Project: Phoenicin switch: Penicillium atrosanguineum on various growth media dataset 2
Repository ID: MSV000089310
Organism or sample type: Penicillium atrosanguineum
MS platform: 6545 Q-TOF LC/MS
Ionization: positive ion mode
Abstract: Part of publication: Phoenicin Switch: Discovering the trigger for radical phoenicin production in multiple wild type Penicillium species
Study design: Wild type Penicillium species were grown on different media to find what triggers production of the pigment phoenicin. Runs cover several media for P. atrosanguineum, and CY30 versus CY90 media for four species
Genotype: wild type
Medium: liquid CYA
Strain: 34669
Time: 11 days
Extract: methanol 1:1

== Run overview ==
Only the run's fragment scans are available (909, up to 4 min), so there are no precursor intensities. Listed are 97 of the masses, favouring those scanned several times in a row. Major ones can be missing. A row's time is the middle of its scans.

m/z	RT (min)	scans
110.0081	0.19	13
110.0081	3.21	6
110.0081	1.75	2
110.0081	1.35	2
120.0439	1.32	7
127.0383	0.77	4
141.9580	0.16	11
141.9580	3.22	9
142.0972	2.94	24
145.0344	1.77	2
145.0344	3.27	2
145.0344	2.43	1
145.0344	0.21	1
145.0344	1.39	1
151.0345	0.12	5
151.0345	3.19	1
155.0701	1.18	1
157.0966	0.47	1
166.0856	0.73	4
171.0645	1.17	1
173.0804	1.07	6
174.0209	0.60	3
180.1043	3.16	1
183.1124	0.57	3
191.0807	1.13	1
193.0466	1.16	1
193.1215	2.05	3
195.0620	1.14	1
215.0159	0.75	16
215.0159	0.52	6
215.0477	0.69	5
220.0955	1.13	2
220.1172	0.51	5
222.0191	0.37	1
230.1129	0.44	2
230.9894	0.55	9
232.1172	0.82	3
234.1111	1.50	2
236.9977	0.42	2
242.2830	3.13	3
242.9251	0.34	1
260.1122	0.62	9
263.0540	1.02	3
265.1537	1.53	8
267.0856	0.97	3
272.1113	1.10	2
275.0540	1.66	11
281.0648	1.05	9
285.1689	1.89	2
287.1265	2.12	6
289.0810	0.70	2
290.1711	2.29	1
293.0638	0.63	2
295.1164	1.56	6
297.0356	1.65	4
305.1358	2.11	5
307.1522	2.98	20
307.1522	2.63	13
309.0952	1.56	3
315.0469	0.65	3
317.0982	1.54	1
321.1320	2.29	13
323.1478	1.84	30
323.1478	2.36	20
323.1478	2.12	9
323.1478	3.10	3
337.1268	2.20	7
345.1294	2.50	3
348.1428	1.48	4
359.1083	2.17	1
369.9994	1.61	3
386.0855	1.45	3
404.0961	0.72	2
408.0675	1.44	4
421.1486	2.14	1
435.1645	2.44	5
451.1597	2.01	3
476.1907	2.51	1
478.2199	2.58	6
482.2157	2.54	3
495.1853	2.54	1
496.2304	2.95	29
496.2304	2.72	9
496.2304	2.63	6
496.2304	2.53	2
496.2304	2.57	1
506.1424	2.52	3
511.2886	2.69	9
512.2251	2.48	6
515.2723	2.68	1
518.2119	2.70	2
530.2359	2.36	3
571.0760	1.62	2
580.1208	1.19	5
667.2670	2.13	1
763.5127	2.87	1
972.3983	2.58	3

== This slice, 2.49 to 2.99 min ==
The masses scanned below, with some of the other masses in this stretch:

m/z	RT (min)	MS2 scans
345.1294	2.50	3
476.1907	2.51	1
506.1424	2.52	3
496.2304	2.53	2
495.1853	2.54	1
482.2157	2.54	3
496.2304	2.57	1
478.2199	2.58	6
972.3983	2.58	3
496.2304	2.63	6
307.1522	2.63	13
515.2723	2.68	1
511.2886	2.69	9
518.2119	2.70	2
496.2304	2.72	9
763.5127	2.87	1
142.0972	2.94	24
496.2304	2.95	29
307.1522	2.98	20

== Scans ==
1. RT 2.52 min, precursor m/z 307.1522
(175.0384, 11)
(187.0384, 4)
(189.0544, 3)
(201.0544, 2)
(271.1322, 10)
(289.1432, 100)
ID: Likely formula C17H22O5 ([M+H]+, ion C17H23O5+).
Peak assignments: 289.1432 C17H21O4+ (loss of H2O) | 271.1322 C17H19O3+ (loss of 2 H2O) | 175.0384 C10H7O3+

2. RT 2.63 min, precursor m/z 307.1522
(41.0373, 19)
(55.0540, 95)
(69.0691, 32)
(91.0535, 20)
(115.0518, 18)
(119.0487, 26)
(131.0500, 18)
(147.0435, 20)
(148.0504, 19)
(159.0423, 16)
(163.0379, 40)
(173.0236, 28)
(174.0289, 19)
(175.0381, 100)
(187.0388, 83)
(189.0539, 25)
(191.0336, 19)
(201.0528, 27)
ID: Likely formula C17H22O5 ([M+H]+, ion C17H23O5+). This scan alone may not settle the call.
Structure candidates for C17H22O5 [M+H]+, most likely first: 14% CCCCCCCC1CC2=CC(=O)C(C(=O)O)=C(O)C2=CO1 | 86% something else
Peak assignments: 191.0336 C10H7O4+ | 189.0539 C11H9O3+ | 175.0381 C10H7O3+ | 163.0379 C9H7O3+ | 159.0423 C10H7O2+ | 147.0435 C9H7O2+ | 131.0500 C9H7O+ | 119.0487 C8H7O+ | 91.0535 C7H7+ | 69.0691 C5H9+ | 55.0540 C4H7+ | 41.0373 C3H5+

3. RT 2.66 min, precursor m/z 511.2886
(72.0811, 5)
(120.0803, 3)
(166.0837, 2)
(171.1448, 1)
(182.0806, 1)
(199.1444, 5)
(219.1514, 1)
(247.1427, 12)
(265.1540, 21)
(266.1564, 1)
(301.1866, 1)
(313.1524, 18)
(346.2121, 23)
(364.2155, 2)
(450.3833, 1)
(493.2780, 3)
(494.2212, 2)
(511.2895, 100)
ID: Likely formula C28H38N4O5 ([M+H]+, ion C28H39N4O5+). This scan alone may not settle the call.
Peak assignments: 511.2895 C28H39N4O5+ (precursor) | 493.2780 C28H37N4O4+ (loss of H2O) | 265.1540 C14H21N2O3+ | 247.1427 C14H19N2O2+ | 199.1444 C10H19N2O2+ | 182.0806 C9H12NO3+ | 120.0803 C8H10N+ | 72.0811 C4H10N+

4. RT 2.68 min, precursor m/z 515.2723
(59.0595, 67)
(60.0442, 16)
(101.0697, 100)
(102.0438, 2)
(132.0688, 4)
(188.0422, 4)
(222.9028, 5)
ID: Fragments with one fitting formula: 101.0697 C4H9N2O+, 60.0442 C2H6NO+, 59.0595 C2H7N2+.

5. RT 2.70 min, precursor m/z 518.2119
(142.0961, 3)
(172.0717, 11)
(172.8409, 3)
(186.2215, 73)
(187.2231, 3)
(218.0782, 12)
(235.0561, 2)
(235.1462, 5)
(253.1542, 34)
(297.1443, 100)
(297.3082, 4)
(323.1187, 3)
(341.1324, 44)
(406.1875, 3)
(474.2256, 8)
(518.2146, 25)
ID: Best ion formula, uncertain: C28H33NNaO7+.
Peak assignments: 518.2146 C28H33NNaO7+ (precursor) | 474.2256 C27H33NNaO5+ (loss of CO2) | 253.1542 C16H22NaO+ | 172.0717 C9H11NNaO+

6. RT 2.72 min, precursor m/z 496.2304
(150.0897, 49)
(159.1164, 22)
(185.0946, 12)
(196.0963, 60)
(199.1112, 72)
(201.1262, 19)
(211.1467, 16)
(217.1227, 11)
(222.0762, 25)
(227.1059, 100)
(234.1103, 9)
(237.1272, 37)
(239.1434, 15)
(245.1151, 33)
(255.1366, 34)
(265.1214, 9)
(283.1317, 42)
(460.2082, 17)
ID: Best ion formula, uncertain: C28H34NO7+. This ion alone may not settle the call.
Peak assignments: 460.2082 C28H30NO5+ (loss of 2 H2O) | 283.1317 C18H19O3+ | 265.1214 C18H17O2+ | 255.1366 C17H19O2+ | 245.1151 C15H17O3+ | 239.1434 C17H19O+ | 237.1272 C17H17O+ | 234.1103 C13H16NO3+ | 227.1059 C15H15O2+ | 222.0762 C11H12NO4+ | 217.1227 C14H17O2+ | 211.1467 C16H19+ | 201.1262 C14H17O+ | 199.1112 C14H15O+ | 196.0963 C10H14NO3+ | 185.0946 C13H13O+ | 159.1164 C12H15+ | 150.0897 C9H12NO+

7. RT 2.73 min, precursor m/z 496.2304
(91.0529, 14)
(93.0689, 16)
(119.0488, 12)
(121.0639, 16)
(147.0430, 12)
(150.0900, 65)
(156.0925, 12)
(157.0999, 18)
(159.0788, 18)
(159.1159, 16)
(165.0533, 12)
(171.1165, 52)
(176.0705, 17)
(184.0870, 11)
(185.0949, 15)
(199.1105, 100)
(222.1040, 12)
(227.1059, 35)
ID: Best ion formula, uncertain: C28H34NO7+. This ion alone may not settle the call.
Peak assignments: 227.1059 C15H15O2+ | 199.1105 C14H15O+ | 185.0949 C13H13O+ | 176.0705 C10H10NO2+ | 171.1165 C13H15+ | 165.0533 C9H9O3+ | 159.1159 C12H15+ | 159.0788 C11H11O+ | 157.0999 C12H13+ | 150.0900 C9H12NO+ | 147.0430 C9H7O2+ | 121.0639 C8H9O+ | 119.0488 C8H7O+ | 93.0689 C7H9+ | 91.0529 C7H7+

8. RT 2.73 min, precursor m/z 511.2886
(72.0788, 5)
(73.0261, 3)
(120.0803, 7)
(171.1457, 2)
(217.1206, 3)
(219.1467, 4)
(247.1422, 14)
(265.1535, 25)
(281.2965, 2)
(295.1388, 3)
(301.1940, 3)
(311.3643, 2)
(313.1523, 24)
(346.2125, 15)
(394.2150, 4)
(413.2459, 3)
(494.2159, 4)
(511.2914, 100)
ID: Likely formula C28H38N4O5 ([M+H]+, ion C28H39N4O5+). This scan alone may not settle the call.
Peak assignments: 511.2914 C28H39N4O5+ (precursor) | 301.1940 C23H25+ | 295.1388 C13H19N4O4+ | 265.1535 C14H21N2O3+ | 217.1206 C14H17O2+ | 120.0803 C8H10N+ | 72.0788 C4H10N+

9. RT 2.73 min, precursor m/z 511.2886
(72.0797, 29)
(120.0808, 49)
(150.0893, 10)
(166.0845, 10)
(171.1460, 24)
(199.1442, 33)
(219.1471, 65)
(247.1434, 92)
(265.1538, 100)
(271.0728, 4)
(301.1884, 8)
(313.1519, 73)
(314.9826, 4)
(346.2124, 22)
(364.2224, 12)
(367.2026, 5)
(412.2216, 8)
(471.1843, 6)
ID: Likely formula C28H38N4O5 ([M+H]+, ion C28H39N4O5+). This scan alone may not settle the call.
Peak assignments: 412.2216 C23H30N3O4+ (loss of C5H9NO) | 265.1538 C14H21N2O3+ | 247.1434 C14H19N2O2+ | 199.1442 C10H19N2O2+ | 120.0808 C8H10N+ | 72.0797 C4H10N+

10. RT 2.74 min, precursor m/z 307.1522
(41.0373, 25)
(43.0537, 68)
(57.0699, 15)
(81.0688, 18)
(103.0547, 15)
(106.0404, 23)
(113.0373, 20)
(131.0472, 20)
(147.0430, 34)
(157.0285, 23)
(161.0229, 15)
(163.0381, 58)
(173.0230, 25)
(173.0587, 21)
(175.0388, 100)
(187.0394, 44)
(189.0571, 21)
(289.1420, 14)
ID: Likely formula C17H22O5 ([M+H]+, ion C17H23O5+).
Peak assignments: 289.1420 C17H21O4+ (loss of H2O) | 175.0388 C10H7O3+ | 173.0587 C11H9O2+ | 163.0381 C9H7O3+ | 161.0229 C9H5O3+ | 147.0430 C9H7O2+ | 131.0472 C9H7O+ | 113.0373 C9H5+ | 103.0547 C8H7+ | 81.0688 C6H9+ | 57.0699 C4H9+ | 43.0537 C3H7+ | 41.0373 C3H5+

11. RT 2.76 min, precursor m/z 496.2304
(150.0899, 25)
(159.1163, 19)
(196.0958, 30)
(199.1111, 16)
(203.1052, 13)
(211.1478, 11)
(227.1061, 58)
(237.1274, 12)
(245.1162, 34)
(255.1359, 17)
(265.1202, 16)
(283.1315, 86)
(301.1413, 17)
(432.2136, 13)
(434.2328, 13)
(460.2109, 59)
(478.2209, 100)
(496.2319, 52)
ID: Best ion formula, uncertain: C28H34NO7+. This ion alone may not settle the call.
Peak assignments: 496.2319 C28H34NO7+ (precursor) | 478.2209 C28H32NO6+ (loss of H2O) | 460.2109 C28H30NO5+ (loss of 2 H2O) | 434.2328 C27H32NO4+ (loss of CH2O3) | 432.2136 C27H30NO4+ (loss of CH2O2 + H2O) | 301.1413 C18H21O4+ | 283.1315 C18H19O3+ | 265.1202 C18H17O2+ | 255.1359 C17H19O2+ | 245.1162 C15H17O3+ | 237.1274 C17H17O+ | 227.1061 C15H15O2+ | 211.1478 C16H19+ | 203.1052 C13H15O2+ | 199.1111 C14H15O+ | 196.0958 C10H14NO3+ | 159.1163 C12H15+ | 150.0899 C9H12NO+

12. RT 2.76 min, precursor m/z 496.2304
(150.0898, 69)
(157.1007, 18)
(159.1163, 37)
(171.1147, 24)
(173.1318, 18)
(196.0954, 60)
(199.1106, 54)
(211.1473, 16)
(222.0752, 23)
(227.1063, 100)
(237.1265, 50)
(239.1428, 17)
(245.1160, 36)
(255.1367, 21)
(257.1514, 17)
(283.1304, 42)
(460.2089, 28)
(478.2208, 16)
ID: Best ion formula, uncertain: C28H34NO7+. This ion alone may not settle the call.
Peak assignments: 478.2208 C28H32NO6+ (loss of H2O) | 460.2089 C28H30NO5+ (loss of 2 H2O) | 283.1304 C18H19O3+ | 257.1514 C17H21O2+ | 255.1367 C17H19O2+ | 245.1160 C15H17O3+ | 239.1428 C17H19O+ | 237.1265 C17H17O+ | 227.1063 C15H15O2+ | 222.0752 C11H12NO4+ | 211.1473 C16H19+ | 199.1106 C14H15O+ | 196.0954 C10H14NO3+ | 173.1318 C13H17+ | 171.1147 C13H15+ | 159.1163 C12H15+ | 157.1007 C12H13+ | 150.0898 C9H12NO+

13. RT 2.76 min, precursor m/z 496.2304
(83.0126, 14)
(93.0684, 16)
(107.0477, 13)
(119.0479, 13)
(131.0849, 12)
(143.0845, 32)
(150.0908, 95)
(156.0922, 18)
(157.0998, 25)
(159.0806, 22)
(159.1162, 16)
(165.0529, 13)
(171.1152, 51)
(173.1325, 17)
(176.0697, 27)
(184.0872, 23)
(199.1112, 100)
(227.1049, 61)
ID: Best ion formula, uncertain: C28H34NO7+. This scan alone may not settle the call.
Peak assignments: 227.1049 C15H15O2+ | 199.1112 C14H15O+ | 176.0697 C10H10NO2+ | 173.1325 C13H17+ | 171.1152 C13H15+ | 165.0529 C9H9O3+ | 159.1162 C12H15+ | 159.0806 C11H11O+ | 157.0998 C12H13+ | 150.0908 C9H12NO+ | 143.0845 C11H11+ | 131.0849 C10H11+ | 119.0479 C8H7O+ | 107.0477 C7H7O+ | 93.0684 C7H9+ | 83.0126 C4H3O2+

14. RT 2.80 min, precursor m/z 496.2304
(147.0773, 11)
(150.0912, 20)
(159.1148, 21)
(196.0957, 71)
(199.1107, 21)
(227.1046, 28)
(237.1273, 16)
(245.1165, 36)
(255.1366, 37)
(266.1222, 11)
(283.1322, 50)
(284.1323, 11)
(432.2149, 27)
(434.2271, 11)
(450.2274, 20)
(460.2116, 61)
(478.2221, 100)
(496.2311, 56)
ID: Tentative formulas, best first: C26H35NNaO7+, score 0.59; C23H34N3O9+, score 0.13. Top candidate: [M+Na]+ of C26H35NO7. Under C26H35NNaO7+: assigned ions: 478.2221 C26H33NNaO6+, 450.2274 C25H33NNaO5+, 434.2271 C25H33NNaO4+, 432.2149 C25H31NNaO4+, 266.1222 C10H20NO7+, 237.1273 C17H17O+, 150.0912 C9H12NO+, 147.0773 C8H12NaO+. Losses from the precursor: H2O to 478.2221, 2 H2O to 460.2116, CH2O2 to 450.2274, CH2O2 + H2O to 432.2149.

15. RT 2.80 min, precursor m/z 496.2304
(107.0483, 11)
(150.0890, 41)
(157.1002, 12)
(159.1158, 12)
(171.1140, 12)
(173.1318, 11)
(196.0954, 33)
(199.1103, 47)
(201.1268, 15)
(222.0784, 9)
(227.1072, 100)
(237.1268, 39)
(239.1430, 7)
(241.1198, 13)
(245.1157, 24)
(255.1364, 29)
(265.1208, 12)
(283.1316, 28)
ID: Tentative formulas, best first: C26H35NNaO7+, score 0.13.

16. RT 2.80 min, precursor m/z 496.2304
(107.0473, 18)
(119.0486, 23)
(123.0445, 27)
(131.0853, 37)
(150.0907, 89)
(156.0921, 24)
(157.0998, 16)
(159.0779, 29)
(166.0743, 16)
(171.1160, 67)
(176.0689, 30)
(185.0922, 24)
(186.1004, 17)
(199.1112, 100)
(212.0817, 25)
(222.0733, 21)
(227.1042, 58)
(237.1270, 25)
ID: Best ion formula, uncertain: C28H34NO7+. This scan alone may not settle the call.
Peak assignments: 237.1270 C17H17O+ | 227.1042 C15H15O2+ | 199.1112 C14H15O+ | 176.0689 C10H10NO2+ | 171.1160 C13H15+ | 157.0998 C12H13+ | 150.0907 C9H12NO+ | 131.0853 C10H11+ | 123.0445 C7H7O2+ | 119.0486 C8H7O+ | 107.0473 C7H7O+

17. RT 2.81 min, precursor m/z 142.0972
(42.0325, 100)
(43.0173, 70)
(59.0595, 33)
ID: Likely formula C6H11N3O ([M+H]+, ion C6H12N3O+).
Peak assignments: 59.0595 C2H7N2+ (loss of C4H5NO) | 43.0173 C2H3O+ (loss of C4H9N3) | 42.0325 C2H4N+

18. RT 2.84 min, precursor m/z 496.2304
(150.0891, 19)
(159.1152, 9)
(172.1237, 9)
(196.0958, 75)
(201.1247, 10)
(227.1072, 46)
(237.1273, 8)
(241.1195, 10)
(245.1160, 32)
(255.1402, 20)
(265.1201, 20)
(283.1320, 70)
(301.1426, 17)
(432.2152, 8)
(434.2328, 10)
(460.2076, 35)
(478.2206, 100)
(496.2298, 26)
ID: Best ion formula, uncertain: C28H34NO7+. This ion alone may not settle the call.
Peak assignments: 496.2298 C28H34NO7+ (precursor) | 478.2206 C28H32NO6+ (loss of H2O) | 460.2076 C28H30NO5+ (loss of 2 H2O) | 434.2328 C27H32NO4+ (loss of CH2O3) | 432.2152 C27H30NO4+ (loss of CH2O2 + H2O) | 301.1426 C18H21O4+ | 283.1320 C18H19O3+ | 265.1201 C18H17O2+ | 245.1160 C15H17O3+ | 241.1195 C16H17O2+ | 237.1273 C17H17O+ | 227.1072 C15H15O2+ | 201.1247 C14H17O+ | 196.0958 C10H14NO3+ | 159.1152 C12H15+

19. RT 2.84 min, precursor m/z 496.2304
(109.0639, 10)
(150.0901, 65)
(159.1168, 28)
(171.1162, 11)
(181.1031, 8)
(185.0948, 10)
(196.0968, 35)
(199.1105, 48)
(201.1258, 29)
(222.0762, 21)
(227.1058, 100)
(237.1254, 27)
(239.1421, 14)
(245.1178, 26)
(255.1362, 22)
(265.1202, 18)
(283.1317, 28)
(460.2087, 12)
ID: Tentative formulas, best first: C28H34NO7+, score 0.77. Top candidate: [M+H]+ of C28H33NO7. Under C28H34NO7+: fragment formulas: 460.2087 C28H30NO5+, 283.1317 C18H19O3+, 265.1202 C18H17O2+, 255.1362 C17H19O2+, 245.1178 C15H17O3+, 239.1421 C17H19O+, 237.1254 C17H17O+, 227.1058 C15H15O2+, 222.0762 C11H12NO4+, 201.1258 C14H17O+, 199.1105 C14H15O+, 196.0968 C10H14NO3+, 185.0948 C13H13O+, 171.1162 C13H15+, 159.1168 C12H15+, 150.0901 C9H12NO+, 109.0639 C7H9O+. Losses from the precursor: 2 H2O to 460.2087.

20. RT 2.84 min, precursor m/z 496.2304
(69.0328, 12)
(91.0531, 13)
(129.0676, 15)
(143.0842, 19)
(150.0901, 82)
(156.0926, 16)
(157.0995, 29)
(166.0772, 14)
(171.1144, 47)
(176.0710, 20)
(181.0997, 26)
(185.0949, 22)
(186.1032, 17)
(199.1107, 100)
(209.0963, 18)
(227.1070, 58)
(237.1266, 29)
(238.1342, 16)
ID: Best ion formula, uncertain: C28H34NO7+. This scan alone may not settle the call.
Peak assignments: 237.1266 C17H17O+ | 227.1070 C15H15O2+ | 209.0963 C15H13O+ | 199.1107 C14H15O+ | 185.0949 C13H13O+ | 181.0997 C14H13+ | 176.0710 C10H10NO2+ | 171.1144 C13H15+ | 157.0995 C12H13+ | 150.0901 C9H12NO+ | 143.0842 C11H11+ | 129.0676 C10H9+ | 91.0531 C7H7+ | 69.0328 C4H5O+

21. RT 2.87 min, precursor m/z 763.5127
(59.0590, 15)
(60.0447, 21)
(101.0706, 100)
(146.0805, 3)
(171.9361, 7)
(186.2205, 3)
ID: Fragments with one fitting formula: 101.0706 C4H9N2O+, 60.0447 C2H6NO+, 59.0590 C2H7N2+.

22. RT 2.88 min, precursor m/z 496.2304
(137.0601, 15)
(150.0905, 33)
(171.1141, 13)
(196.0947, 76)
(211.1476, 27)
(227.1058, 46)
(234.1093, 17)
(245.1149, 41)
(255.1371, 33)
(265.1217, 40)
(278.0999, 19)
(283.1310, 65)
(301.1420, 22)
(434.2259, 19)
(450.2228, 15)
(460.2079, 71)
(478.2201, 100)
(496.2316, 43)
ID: Tentative formulas, best first: C28H34NO7+, score 0.70; C23H34N3O9+, score 0.14. Under C28H34NO7+: assigned product ions: 478.2201 C28H32NO6+, 460.2079 C28H30NO5+, 450.2228 C27H32NO5+, 301.1420 C18H21O4+, 283.1310 C18H19O3+, 278.0999 C14H16NO5+, 265.1217 C18H17O2+, 255.1371 C17H19O2+, 245.1149 C15H17O3+, 227.1058 C15H15O2+, 211.1476 C16H19+, 196.0947 C10H14NO3+, 150.0905 C9H12NO+, 137.0601 C8H9O2+. Losses from the precursor: H2O to 478.2201, 2 H2O to 460.2079, CH2O2 to 450.2228.

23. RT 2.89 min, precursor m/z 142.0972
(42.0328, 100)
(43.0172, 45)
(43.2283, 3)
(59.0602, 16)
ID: Likely formula C6H11N3O ([M+H]+, ion C6H12N3O+).
Peak assignments: 59.0602 C2H7N2+ (loss of C4H5NO) | 43.0172 C2H3O+ (loss of C4H9N3) | 42.0328 C2H4N+

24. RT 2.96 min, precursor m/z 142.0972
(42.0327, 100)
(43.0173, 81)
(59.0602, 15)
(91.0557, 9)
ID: Likely formula C6H11N3O ([M+H]+, ion C6H12N3O+).
Peak assignments: 59.0602 C2H7N2+ (loss of C4H5NO) | 43.0173 C2H3O+ (loss of C4H9N3) | 42.0327 C2H4N+

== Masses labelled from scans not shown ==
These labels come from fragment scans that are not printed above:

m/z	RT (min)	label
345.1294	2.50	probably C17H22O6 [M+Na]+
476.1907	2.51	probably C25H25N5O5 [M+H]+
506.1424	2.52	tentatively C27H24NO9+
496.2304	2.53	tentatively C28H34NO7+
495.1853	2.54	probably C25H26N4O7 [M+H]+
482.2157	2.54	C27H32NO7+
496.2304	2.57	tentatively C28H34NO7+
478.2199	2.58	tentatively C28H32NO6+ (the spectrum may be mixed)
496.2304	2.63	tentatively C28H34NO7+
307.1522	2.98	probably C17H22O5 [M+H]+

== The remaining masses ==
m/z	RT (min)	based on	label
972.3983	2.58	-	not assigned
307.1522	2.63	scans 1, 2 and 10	probably C17H22O5 [M+H]+
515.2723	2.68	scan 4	not assigned
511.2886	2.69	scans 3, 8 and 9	probably C28H38N4O5 [M+H]+
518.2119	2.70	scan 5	tentatively C28H33NNaO7+
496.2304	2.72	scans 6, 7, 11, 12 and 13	tentatively C28H34NO7+
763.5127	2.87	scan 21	not assigned
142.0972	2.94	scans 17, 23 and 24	probably C6H11N3O [M+H]+
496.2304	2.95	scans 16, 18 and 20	tentatively C28H34NO7+